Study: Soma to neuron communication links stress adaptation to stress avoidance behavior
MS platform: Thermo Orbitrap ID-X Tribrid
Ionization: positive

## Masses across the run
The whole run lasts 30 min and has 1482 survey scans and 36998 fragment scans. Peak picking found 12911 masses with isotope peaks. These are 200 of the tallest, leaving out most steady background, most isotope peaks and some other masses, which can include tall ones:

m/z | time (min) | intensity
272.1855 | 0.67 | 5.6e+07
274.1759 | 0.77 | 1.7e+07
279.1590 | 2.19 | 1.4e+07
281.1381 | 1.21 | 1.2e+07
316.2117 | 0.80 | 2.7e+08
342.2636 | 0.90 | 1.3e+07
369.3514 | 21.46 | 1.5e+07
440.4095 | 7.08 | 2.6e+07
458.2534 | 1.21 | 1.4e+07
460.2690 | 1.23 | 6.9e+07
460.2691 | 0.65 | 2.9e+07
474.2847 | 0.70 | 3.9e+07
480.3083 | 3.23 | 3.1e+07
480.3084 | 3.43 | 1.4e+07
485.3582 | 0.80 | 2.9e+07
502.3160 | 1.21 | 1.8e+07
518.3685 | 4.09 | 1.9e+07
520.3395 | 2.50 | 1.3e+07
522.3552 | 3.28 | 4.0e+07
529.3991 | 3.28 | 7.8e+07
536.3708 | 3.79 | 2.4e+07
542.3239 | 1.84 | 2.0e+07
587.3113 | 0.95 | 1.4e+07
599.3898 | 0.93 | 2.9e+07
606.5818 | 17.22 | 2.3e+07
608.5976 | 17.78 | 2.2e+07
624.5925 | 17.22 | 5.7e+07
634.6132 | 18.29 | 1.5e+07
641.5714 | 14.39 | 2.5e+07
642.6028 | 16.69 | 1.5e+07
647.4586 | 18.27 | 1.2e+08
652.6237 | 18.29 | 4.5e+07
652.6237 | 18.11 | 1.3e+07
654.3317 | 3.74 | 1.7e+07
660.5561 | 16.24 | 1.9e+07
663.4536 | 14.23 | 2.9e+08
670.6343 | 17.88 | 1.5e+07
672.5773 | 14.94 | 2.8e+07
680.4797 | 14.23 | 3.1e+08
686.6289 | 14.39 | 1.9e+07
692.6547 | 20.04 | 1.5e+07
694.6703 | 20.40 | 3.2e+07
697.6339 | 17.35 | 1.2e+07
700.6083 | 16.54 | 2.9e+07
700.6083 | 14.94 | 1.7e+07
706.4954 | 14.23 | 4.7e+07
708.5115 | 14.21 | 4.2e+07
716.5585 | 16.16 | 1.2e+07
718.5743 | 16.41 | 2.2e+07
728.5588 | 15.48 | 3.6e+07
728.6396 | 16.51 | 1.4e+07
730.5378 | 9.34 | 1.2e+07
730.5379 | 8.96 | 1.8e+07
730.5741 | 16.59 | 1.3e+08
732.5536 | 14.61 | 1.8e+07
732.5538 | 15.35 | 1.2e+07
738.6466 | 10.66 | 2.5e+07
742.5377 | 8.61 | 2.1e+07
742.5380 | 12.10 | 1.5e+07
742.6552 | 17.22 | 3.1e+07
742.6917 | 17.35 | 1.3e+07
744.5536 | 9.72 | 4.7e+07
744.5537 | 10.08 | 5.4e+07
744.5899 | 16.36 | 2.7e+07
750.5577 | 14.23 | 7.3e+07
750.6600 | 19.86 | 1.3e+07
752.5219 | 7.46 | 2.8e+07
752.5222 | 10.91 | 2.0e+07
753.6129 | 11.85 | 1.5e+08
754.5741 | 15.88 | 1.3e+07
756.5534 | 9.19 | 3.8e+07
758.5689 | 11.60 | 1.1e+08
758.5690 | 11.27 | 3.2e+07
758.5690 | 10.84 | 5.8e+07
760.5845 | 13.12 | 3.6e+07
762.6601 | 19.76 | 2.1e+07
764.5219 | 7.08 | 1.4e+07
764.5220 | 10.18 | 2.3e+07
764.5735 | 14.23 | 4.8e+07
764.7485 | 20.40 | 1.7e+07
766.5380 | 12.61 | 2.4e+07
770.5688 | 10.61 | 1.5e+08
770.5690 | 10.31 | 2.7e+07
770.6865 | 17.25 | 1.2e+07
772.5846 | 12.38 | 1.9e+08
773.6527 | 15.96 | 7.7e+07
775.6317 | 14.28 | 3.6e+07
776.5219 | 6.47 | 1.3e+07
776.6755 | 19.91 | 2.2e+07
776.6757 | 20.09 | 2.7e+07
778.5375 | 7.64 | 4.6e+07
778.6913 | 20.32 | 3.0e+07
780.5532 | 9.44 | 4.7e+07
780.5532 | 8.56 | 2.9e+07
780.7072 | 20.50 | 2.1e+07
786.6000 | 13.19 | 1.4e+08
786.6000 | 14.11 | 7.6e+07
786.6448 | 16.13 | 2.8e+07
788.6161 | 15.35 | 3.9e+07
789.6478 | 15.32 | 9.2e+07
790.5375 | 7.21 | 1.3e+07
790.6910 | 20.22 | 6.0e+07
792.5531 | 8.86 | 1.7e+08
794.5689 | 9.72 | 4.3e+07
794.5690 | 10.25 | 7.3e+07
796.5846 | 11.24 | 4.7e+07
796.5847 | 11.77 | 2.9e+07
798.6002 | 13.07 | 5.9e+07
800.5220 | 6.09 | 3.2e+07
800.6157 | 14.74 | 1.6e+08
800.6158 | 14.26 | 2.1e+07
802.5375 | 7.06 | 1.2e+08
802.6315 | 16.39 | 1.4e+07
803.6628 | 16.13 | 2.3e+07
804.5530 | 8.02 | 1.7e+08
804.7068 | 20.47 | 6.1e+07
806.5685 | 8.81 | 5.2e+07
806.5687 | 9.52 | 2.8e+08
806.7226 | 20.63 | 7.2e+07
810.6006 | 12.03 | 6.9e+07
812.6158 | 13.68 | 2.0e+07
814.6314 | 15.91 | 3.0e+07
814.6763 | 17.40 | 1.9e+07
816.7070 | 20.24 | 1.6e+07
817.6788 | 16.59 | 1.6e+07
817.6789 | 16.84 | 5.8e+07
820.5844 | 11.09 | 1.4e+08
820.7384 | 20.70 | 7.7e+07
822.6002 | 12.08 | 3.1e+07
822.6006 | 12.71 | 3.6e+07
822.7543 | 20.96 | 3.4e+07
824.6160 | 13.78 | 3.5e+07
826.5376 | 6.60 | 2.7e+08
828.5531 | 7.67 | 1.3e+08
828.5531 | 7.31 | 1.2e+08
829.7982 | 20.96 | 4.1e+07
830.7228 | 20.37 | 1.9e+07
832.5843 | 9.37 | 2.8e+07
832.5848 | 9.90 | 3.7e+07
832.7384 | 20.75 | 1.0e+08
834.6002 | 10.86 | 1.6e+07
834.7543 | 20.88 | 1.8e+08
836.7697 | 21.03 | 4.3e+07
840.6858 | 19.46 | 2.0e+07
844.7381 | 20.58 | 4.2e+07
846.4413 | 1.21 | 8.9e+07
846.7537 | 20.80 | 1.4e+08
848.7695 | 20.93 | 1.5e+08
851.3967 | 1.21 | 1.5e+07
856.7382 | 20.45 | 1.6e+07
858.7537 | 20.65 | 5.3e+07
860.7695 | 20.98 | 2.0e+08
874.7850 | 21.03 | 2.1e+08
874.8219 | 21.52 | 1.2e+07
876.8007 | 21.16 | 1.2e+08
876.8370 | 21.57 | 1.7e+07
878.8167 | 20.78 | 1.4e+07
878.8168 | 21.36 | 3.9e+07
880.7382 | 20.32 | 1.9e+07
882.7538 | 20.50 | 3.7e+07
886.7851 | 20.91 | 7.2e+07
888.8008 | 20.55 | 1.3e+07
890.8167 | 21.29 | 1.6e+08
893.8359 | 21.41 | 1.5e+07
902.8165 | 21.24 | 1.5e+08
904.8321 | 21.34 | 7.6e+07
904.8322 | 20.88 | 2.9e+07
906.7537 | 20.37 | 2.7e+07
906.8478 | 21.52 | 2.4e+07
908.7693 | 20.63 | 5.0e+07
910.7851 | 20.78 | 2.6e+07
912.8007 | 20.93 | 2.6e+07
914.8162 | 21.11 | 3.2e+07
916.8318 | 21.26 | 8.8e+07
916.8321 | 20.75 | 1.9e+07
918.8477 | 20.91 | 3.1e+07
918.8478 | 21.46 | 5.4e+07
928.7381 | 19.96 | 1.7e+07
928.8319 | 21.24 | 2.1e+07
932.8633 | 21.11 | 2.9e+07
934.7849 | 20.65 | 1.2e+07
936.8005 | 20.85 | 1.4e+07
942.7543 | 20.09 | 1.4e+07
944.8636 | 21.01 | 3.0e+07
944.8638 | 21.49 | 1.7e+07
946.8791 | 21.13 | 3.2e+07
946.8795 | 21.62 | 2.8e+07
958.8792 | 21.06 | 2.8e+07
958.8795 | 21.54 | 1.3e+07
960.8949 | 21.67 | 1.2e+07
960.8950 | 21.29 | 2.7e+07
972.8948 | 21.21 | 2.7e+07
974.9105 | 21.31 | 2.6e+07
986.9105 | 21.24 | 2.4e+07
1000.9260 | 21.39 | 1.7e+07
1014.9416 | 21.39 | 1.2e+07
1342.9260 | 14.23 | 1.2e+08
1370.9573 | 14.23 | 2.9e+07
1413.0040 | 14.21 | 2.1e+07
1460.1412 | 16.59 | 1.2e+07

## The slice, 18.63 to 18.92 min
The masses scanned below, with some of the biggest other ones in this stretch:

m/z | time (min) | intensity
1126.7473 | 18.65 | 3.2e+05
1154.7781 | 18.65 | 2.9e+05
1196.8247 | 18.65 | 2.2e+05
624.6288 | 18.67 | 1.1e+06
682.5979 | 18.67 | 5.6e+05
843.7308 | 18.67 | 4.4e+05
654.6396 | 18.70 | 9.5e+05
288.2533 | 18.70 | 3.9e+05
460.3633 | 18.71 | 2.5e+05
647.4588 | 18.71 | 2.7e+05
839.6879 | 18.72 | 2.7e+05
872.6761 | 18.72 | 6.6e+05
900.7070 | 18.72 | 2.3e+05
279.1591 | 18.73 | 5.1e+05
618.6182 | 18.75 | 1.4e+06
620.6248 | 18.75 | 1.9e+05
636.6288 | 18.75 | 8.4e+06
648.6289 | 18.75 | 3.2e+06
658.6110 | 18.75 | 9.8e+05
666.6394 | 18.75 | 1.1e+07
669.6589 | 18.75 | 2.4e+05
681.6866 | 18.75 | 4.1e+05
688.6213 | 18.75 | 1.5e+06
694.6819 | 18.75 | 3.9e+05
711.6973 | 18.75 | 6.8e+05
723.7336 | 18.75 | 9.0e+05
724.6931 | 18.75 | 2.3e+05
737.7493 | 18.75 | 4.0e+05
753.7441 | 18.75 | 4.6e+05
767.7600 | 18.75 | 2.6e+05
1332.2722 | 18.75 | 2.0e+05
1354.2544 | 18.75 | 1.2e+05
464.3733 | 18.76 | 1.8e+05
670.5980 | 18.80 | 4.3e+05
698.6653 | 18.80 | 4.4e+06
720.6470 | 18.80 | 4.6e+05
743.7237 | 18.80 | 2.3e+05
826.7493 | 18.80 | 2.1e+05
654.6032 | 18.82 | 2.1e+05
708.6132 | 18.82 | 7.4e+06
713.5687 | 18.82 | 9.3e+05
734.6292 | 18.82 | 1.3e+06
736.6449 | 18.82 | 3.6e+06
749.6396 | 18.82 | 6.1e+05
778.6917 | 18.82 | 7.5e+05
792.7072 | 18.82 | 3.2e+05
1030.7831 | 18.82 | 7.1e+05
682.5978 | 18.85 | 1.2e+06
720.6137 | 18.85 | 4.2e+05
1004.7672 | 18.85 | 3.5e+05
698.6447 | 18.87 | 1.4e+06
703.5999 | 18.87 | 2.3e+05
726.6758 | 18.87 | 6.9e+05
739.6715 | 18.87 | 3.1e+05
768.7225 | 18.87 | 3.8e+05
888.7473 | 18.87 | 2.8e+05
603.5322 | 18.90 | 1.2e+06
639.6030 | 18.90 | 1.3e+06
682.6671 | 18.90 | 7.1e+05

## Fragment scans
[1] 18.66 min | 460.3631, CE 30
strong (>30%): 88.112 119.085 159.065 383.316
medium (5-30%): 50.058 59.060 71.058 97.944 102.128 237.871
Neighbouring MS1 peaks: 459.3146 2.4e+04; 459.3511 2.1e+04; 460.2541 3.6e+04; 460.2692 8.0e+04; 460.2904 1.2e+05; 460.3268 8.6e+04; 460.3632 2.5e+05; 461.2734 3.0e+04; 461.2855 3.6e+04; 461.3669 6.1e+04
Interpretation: Ion formula C25H50NO6+; adduct and structure open.
Peaks: 119.085: C9H11+; 159.065: C7H11O4+; 383.316: C23H43O4+ loss of C2H7NO2

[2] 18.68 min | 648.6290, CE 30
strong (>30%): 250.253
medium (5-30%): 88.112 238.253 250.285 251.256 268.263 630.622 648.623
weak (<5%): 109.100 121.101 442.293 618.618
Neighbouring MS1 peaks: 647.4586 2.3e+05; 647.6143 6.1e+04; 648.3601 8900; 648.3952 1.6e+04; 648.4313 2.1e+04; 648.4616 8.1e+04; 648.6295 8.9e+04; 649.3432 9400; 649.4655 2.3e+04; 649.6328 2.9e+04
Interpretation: C42H82NO3+; most likely C42H81NO3 as [M+H]+. No structure assigned.
Peaks: 88.112: C5H14N+; 121.101: C9H13+; 238.253: C16H32N+; 250.253: C17H32N+; 268.263: C17H34NO+; 618.618: C41H80NO2+ loss of CH2O; 648.623: C42H82NO3+ (precursor)

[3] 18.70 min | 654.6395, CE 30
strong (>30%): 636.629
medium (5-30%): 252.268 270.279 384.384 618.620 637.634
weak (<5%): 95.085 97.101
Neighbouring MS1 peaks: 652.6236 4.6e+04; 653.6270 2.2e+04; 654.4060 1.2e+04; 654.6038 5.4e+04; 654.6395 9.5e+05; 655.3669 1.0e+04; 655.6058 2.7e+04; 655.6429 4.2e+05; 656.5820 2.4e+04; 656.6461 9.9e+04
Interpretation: C41H84NO4+; most likely C41H83NO4 as [M+H]+. No structure assigned.
Peaks: 252.268: C17H34N+; 270.279: C17H36NO+; 384.384: C24H50NO2+; 636.629: C41H82NO3+ loss of H2O

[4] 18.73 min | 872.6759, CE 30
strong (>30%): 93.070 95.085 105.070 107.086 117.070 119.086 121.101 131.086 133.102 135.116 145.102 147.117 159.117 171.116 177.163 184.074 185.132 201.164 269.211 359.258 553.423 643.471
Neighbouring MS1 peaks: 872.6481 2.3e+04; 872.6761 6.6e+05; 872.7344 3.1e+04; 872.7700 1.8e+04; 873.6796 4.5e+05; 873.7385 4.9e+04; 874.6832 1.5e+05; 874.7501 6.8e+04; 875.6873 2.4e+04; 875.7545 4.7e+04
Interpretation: Lipid: TG 53:11 (C56H86O6, [M+NH4]+).
Peaks: 93.070: C7H9+; 95.085: C7H11+; 105.070: C8H9+; 107.086: C8H11+; 117.070: C9H9+; 119.086: C9H11+; 121.101: C9H13+; 131.086: C10H11+; 133.102: C10H13+; 135.116: C10H15+; 145.102: C11H13+; 147.117: C11H15+; 159.117: C12H15+; 171.116: C13H15+; 177.163: C13H21+; 185.132: C14H17+; 201.164: C15H21+; 269.211: C16H29O3+; 359.258: C23H35O3+; 553.423: C36H57O4+; 643.471: C43H63O4+

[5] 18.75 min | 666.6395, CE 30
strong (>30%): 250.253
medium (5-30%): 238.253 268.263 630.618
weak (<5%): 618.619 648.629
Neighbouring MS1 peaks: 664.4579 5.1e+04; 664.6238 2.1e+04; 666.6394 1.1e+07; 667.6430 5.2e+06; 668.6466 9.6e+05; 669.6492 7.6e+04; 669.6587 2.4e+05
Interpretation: Likely the lipid Cer 42:1;O3 (C42H83NO4, [M+H]+).
Peaks: 238.253: C16H32N+; 250.253: C17H32N+; 268.263: C17H34NO+; 618.619: C41H80NO2+ loss of CH4O2; 630.618: C42H80NO2+ loss of 2 H2O

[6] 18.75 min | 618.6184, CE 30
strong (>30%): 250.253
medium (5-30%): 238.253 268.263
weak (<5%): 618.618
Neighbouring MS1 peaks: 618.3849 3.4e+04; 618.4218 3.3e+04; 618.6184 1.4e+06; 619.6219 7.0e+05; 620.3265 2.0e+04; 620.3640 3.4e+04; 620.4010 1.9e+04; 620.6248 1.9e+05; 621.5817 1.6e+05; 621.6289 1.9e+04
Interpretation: Ion formula C41H80NO2+; adduct and structure open.
Peaks: 238.253: C16H32N+; 250.253: C17H32N+; 268.263: C17H34NO+; 618.618: C41H80NO2+ (precursor)

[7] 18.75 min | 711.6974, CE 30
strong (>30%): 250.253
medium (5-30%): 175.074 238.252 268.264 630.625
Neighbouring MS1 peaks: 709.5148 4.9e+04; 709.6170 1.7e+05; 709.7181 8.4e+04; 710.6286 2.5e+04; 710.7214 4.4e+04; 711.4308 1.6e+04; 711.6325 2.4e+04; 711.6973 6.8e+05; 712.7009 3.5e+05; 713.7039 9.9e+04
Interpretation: C44H91N2O4+; most likely C44H87NO4 as [M+NH4]+. No structure assigned.
Peaks: 238.252: C16H32N+; 250.253: C17H32N+; 268.264: C17H34NO+

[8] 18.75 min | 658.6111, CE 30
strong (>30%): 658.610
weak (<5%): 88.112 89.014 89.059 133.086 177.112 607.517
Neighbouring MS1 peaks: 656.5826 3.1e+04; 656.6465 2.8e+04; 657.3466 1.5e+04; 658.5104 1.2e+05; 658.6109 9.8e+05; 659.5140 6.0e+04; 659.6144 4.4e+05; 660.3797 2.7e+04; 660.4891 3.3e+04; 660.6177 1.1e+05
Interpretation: Tentatively the lipid Cer 41:1;O2 (C41H81NO3, [M+Na]+).
Peaks: 88.112: C5H14N+; 658.610: C41H81NNaO3+ (precursor)

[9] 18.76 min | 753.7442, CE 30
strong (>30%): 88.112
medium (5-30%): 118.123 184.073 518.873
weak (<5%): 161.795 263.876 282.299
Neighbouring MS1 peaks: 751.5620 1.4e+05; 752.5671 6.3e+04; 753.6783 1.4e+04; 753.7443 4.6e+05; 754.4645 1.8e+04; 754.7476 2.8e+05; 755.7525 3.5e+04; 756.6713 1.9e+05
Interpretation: By mass alone: 118.123 C6H16NO+, 88.112 C5H14N+. Ranked ion formulas (unconfirmed): C47H97N2O4+, score 0.46.

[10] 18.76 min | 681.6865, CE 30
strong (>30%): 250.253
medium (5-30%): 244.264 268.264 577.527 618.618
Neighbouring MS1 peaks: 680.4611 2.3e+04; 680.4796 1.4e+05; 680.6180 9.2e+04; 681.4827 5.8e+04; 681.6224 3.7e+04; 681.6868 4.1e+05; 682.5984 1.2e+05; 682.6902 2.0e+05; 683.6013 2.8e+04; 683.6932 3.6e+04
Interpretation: Likely the lipid Cer 43:1;O2 (C43H85NO3, [M+NH4]+).
Peaks: 244.264: C15H34NO+; 250.253: C17H32N+; 618.618: C41H80NO2+

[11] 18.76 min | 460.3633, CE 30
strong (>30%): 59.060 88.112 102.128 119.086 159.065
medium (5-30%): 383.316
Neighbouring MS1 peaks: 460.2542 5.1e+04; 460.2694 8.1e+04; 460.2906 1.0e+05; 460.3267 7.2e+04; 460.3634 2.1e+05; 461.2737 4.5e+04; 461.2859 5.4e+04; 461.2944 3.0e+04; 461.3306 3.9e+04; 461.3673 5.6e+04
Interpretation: Ion formula C25H50NO6+; adduct and structure open.
Peaks: 119.086: C9H11+; 159.065: C7H11O4+

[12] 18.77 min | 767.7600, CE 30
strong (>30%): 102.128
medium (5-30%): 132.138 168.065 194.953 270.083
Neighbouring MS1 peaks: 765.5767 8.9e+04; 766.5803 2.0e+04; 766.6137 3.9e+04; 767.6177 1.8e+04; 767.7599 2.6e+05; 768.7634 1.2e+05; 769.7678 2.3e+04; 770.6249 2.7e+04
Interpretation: By mass alone: 168.065 C8H10NO3+, 132.138 C7H18NO+, 102.128 C6H16N+.

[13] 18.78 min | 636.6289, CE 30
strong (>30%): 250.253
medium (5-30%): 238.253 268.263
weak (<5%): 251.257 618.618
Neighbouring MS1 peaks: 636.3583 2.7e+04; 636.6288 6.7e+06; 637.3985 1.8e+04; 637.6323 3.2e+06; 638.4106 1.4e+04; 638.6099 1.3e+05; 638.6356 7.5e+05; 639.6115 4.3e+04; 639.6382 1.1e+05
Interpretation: Elutes with scan 8, and the two masses fit one molecule, C41H81NO3, as [M+Na]+ there and [M+H]+ here. So this ion is probably C41H82NO3+.
Peaks: 238.253: C16H32N+; 250.253: C17H32N+; 268.263: C17H34NO+; 618.618: C41H80NO2+ loss of H2O

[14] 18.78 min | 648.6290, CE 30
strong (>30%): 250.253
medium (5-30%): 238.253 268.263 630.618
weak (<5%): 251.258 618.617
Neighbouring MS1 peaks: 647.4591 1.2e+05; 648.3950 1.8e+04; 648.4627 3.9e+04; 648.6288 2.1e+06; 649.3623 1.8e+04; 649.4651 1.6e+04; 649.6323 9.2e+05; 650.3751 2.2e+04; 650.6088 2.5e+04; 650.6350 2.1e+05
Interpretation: Appears at about the same time as scan 5, and the two masses fit one molecule, C42H83NO4, as [M+H]+ there and [M+H-H2O]+ here. That would make the ion C42H82NO3+.
Peaks: 238.253: C16H32N+; 250.253: C17H32N+; 268.263: C17H34NO+; 630.618: C42H80NO2+ loss of H2O

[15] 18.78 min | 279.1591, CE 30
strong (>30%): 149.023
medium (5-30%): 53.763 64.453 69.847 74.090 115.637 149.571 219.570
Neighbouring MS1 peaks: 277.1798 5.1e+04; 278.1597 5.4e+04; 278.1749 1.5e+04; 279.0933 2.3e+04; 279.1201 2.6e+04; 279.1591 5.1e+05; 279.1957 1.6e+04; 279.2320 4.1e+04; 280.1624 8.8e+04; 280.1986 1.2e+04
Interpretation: C16H23O4+; most likely C16H22O4 as [M+H]+. No structure assigned. A better scan would help confirm this.
Peaks: 149.023: C8H5O3+
Ranked candidates for C16H22O4 [M+H]+: Dibutyl phthalate, CCCCOC(=O)c1ccccc1C(=O)OCCCC: 0.29; Diisobutyl phthalate, CC(C)COC(=O)c1ccccc1C(=O)OCC(C)C: 0.06; none of these: 0.65

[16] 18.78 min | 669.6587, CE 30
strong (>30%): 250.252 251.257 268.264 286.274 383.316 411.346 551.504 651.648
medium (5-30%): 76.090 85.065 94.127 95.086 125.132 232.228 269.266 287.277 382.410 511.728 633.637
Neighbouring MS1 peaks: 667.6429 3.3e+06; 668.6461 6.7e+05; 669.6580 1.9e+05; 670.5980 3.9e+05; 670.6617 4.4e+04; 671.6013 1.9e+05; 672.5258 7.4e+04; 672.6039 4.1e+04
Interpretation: Ion formula probably C42H86NO4+. What was isolated is the M+1 isotope of that ion.

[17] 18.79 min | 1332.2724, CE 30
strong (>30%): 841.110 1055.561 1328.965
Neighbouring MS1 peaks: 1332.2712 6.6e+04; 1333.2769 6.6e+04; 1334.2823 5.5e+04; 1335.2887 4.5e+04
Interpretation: Ion formula probably C84H167N2O8+. This ion alone may not settle the call. Much of the strong signal is not assigned to this ion.

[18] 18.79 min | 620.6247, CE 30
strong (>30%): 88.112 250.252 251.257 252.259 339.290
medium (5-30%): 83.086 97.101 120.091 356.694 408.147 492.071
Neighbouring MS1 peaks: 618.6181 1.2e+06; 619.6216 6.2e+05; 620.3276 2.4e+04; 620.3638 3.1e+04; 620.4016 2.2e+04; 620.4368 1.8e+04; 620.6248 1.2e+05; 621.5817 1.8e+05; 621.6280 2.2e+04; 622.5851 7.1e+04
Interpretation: Ion formula probably C41H80NO2+. What was isolated is the M+2 isotope of that ion.

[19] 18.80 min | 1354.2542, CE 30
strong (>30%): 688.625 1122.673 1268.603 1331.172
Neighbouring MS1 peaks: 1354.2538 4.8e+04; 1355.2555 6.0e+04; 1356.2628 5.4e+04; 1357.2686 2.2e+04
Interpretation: Elutes with scan 5, and the two masses fit one molecule, C42H83NO4, as [M+H]+ there and [2M+Na]+ here. That would make the ion C84H166N2NaO8+.

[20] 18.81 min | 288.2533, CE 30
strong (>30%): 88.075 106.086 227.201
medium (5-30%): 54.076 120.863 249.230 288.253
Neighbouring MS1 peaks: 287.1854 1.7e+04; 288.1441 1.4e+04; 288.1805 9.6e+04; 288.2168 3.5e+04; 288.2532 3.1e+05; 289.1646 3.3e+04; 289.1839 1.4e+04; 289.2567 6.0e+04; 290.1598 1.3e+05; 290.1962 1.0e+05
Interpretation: Lauryl diethanolamide, CCCCCCCCCCCC(=O)N(CCO)CCO or a close isomer (C16H33NO3, [M+H]+).
Peaks: 88.075: C4H10NO+; 106.086: C4H12NO2+; 227.201: C14H27O2+ loss of C2H7NO; 288.253: C16H34NO3+ (precursor)
Ranked candidates for C16H33NO3 [M+H]+: Lauryl diethanolamide, CCCCCCCCCCCC(=O)N(CCO)CCO: 0.16; none of these: 0.84

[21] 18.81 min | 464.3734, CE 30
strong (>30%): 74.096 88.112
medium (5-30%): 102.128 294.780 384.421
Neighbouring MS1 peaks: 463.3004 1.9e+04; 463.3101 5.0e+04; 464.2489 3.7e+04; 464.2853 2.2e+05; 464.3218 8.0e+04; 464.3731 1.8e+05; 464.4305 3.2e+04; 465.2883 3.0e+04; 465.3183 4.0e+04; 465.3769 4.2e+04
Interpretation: Ion formula C28H50NO4+; adduct and structure open.
Peaks: 74.096: C4H12N+; 88.112: C5H14N+; 102.128: C6H16N+

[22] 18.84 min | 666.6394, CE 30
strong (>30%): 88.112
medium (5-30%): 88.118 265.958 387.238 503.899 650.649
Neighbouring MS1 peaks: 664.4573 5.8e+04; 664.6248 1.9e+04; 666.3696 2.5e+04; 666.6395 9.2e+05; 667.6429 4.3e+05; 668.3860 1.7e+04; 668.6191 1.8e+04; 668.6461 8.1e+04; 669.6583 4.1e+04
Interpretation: Ion formula probably C42H84NO4+.

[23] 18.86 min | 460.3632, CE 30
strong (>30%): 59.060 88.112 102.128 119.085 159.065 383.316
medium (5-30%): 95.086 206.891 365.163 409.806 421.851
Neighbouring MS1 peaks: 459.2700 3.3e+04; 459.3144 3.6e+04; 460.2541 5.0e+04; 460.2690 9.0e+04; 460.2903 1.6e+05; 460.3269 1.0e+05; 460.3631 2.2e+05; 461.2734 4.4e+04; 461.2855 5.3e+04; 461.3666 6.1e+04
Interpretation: Ion formula probably C25H50NO6+. The spectrum may be mixed.
Peaks: 95.086: C7H11+; 119.085: C9H11+; 159.065: C7H11O4+; 383.316: C23H43O4+ loss of C2H7NO2

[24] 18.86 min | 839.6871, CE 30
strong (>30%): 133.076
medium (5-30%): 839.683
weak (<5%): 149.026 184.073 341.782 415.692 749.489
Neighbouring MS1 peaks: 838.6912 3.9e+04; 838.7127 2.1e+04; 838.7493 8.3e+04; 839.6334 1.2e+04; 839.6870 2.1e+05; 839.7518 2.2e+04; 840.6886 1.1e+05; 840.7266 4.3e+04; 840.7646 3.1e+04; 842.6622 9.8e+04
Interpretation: Ion formula probably C52H91N2O6+. This ion alone may not settle the call.
Peaks: 133.076: C8H9N2+; 839.683: C52H91N2O6+ (precursor)

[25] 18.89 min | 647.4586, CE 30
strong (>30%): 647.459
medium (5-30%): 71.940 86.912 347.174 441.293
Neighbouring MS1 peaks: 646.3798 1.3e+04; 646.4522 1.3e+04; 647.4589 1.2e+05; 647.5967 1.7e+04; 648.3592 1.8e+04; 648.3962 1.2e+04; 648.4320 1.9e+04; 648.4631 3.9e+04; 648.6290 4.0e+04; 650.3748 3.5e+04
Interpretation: Ion formula probably C42H64O3P+. A better scan would help confirm this.

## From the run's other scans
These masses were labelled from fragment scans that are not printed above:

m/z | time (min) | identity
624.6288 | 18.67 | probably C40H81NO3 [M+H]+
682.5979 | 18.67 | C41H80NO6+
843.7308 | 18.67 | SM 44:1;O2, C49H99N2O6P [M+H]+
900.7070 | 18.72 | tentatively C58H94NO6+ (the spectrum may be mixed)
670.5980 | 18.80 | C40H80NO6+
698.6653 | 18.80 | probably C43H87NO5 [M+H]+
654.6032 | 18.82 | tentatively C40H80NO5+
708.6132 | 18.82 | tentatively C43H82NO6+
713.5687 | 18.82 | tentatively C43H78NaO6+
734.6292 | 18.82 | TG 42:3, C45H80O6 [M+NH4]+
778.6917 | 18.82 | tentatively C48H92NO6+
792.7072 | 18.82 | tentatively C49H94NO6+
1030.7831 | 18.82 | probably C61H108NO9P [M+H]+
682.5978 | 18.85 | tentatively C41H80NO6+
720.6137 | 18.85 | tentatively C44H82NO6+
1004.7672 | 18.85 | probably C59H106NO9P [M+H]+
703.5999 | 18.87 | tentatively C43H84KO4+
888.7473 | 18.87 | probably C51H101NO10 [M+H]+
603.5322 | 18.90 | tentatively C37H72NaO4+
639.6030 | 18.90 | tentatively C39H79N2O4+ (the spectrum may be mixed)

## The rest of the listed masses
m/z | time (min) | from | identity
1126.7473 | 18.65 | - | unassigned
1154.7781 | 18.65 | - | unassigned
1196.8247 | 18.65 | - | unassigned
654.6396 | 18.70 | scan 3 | probably C41H83NO4 [M+H]+
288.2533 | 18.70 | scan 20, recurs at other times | Lauryl diethanolamide or an isomer, C16H33NO3 [M+H]+, usually a lab contaminant (perhaps background, or a peak's tail)
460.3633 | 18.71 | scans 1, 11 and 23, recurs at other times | C25H50NO6+ (perhaps background, or a peak's tail)
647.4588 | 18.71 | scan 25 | tentatively C42H64O3P+
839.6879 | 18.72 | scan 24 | tentatively C52H91N2O6+
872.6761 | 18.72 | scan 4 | TG 53:11, C56H86O6 [M+NH4]+
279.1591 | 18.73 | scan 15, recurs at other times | probably C16H22O4 [M+H]+ (perhaps background, or a peak's tail)
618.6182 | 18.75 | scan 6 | C41H80NO2+
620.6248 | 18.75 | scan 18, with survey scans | probably an isotope peak of 618.6182
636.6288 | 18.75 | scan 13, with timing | probably [M+H]+ of the molecule that gives 658.6110 (tentatively Cer 41:1;O2)
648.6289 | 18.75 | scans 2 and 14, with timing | probably [M+H-H2O]+ of the molecule that gives 666.6394 (likely Cer 42:1;O3)
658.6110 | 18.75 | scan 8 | tentatively Cer 41:1;O2, C41H81NO3 [M+Na]+
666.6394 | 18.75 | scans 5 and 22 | likely Cer 42:1;O3, C42H83NO4 [M+H]+
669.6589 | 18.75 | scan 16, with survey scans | probably an isotope peak of 666.6394
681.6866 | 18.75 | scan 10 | likely Cer 43:1;O2, C43H85NO3 [M+NH4]+
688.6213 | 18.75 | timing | probably [M+Na]+ of the molecule that gives 666.6394 (likely Cer 42:1;O3)
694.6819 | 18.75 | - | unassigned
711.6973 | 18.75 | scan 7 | probably C44H87NO4 [M+NH4]+
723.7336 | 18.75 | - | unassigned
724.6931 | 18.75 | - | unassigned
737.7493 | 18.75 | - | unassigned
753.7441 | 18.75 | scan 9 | unassigned
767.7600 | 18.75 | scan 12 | unassigned
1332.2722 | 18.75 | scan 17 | tentatively C84H167N2O8+ (the spectrum may be mixed)
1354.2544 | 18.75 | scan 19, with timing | probably [2M+Na]+ of the molecule that gives 666.6394 (likely Cer 42:1;O3)
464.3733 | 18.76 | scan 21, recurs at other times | C28H50NO4+ (perhaps background, or a peak's tail)
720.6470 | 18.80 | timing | probably [M+Na]+ of the molecule that gives 698.6653 (C43H87NO5)
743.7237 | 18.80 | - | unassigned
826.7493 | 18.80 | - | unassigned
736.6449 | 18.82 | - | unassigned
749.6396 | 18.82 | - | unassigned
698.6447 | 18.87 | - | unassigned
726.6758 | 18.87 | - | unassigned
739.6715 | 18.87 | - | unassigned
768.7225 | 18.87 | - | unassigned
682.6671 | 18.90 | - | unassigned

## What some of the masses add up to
- At 18.75 min, 4 masses probably come from one molecule, likely Cer 42:1;O3 (C42H83NO4): 666.6394 [M+H]+, 688.6213 [M+Na]+, 648.6289 [M+H-H2O]+ and 1354.2544 [2M+Na]+.
- At 18.75 min, 2 masses probably come from one molecule, tentatively Cer 41:1;O2 (C41H81NO3): 658.6110 [M+Na]+ and 636.6288 [M+H]+.
- At 18.80 min, 2 masses probably come from one molecule, C43H87NO5: 698.6653 [M+H]+ and 720.6470 [M+Na]+.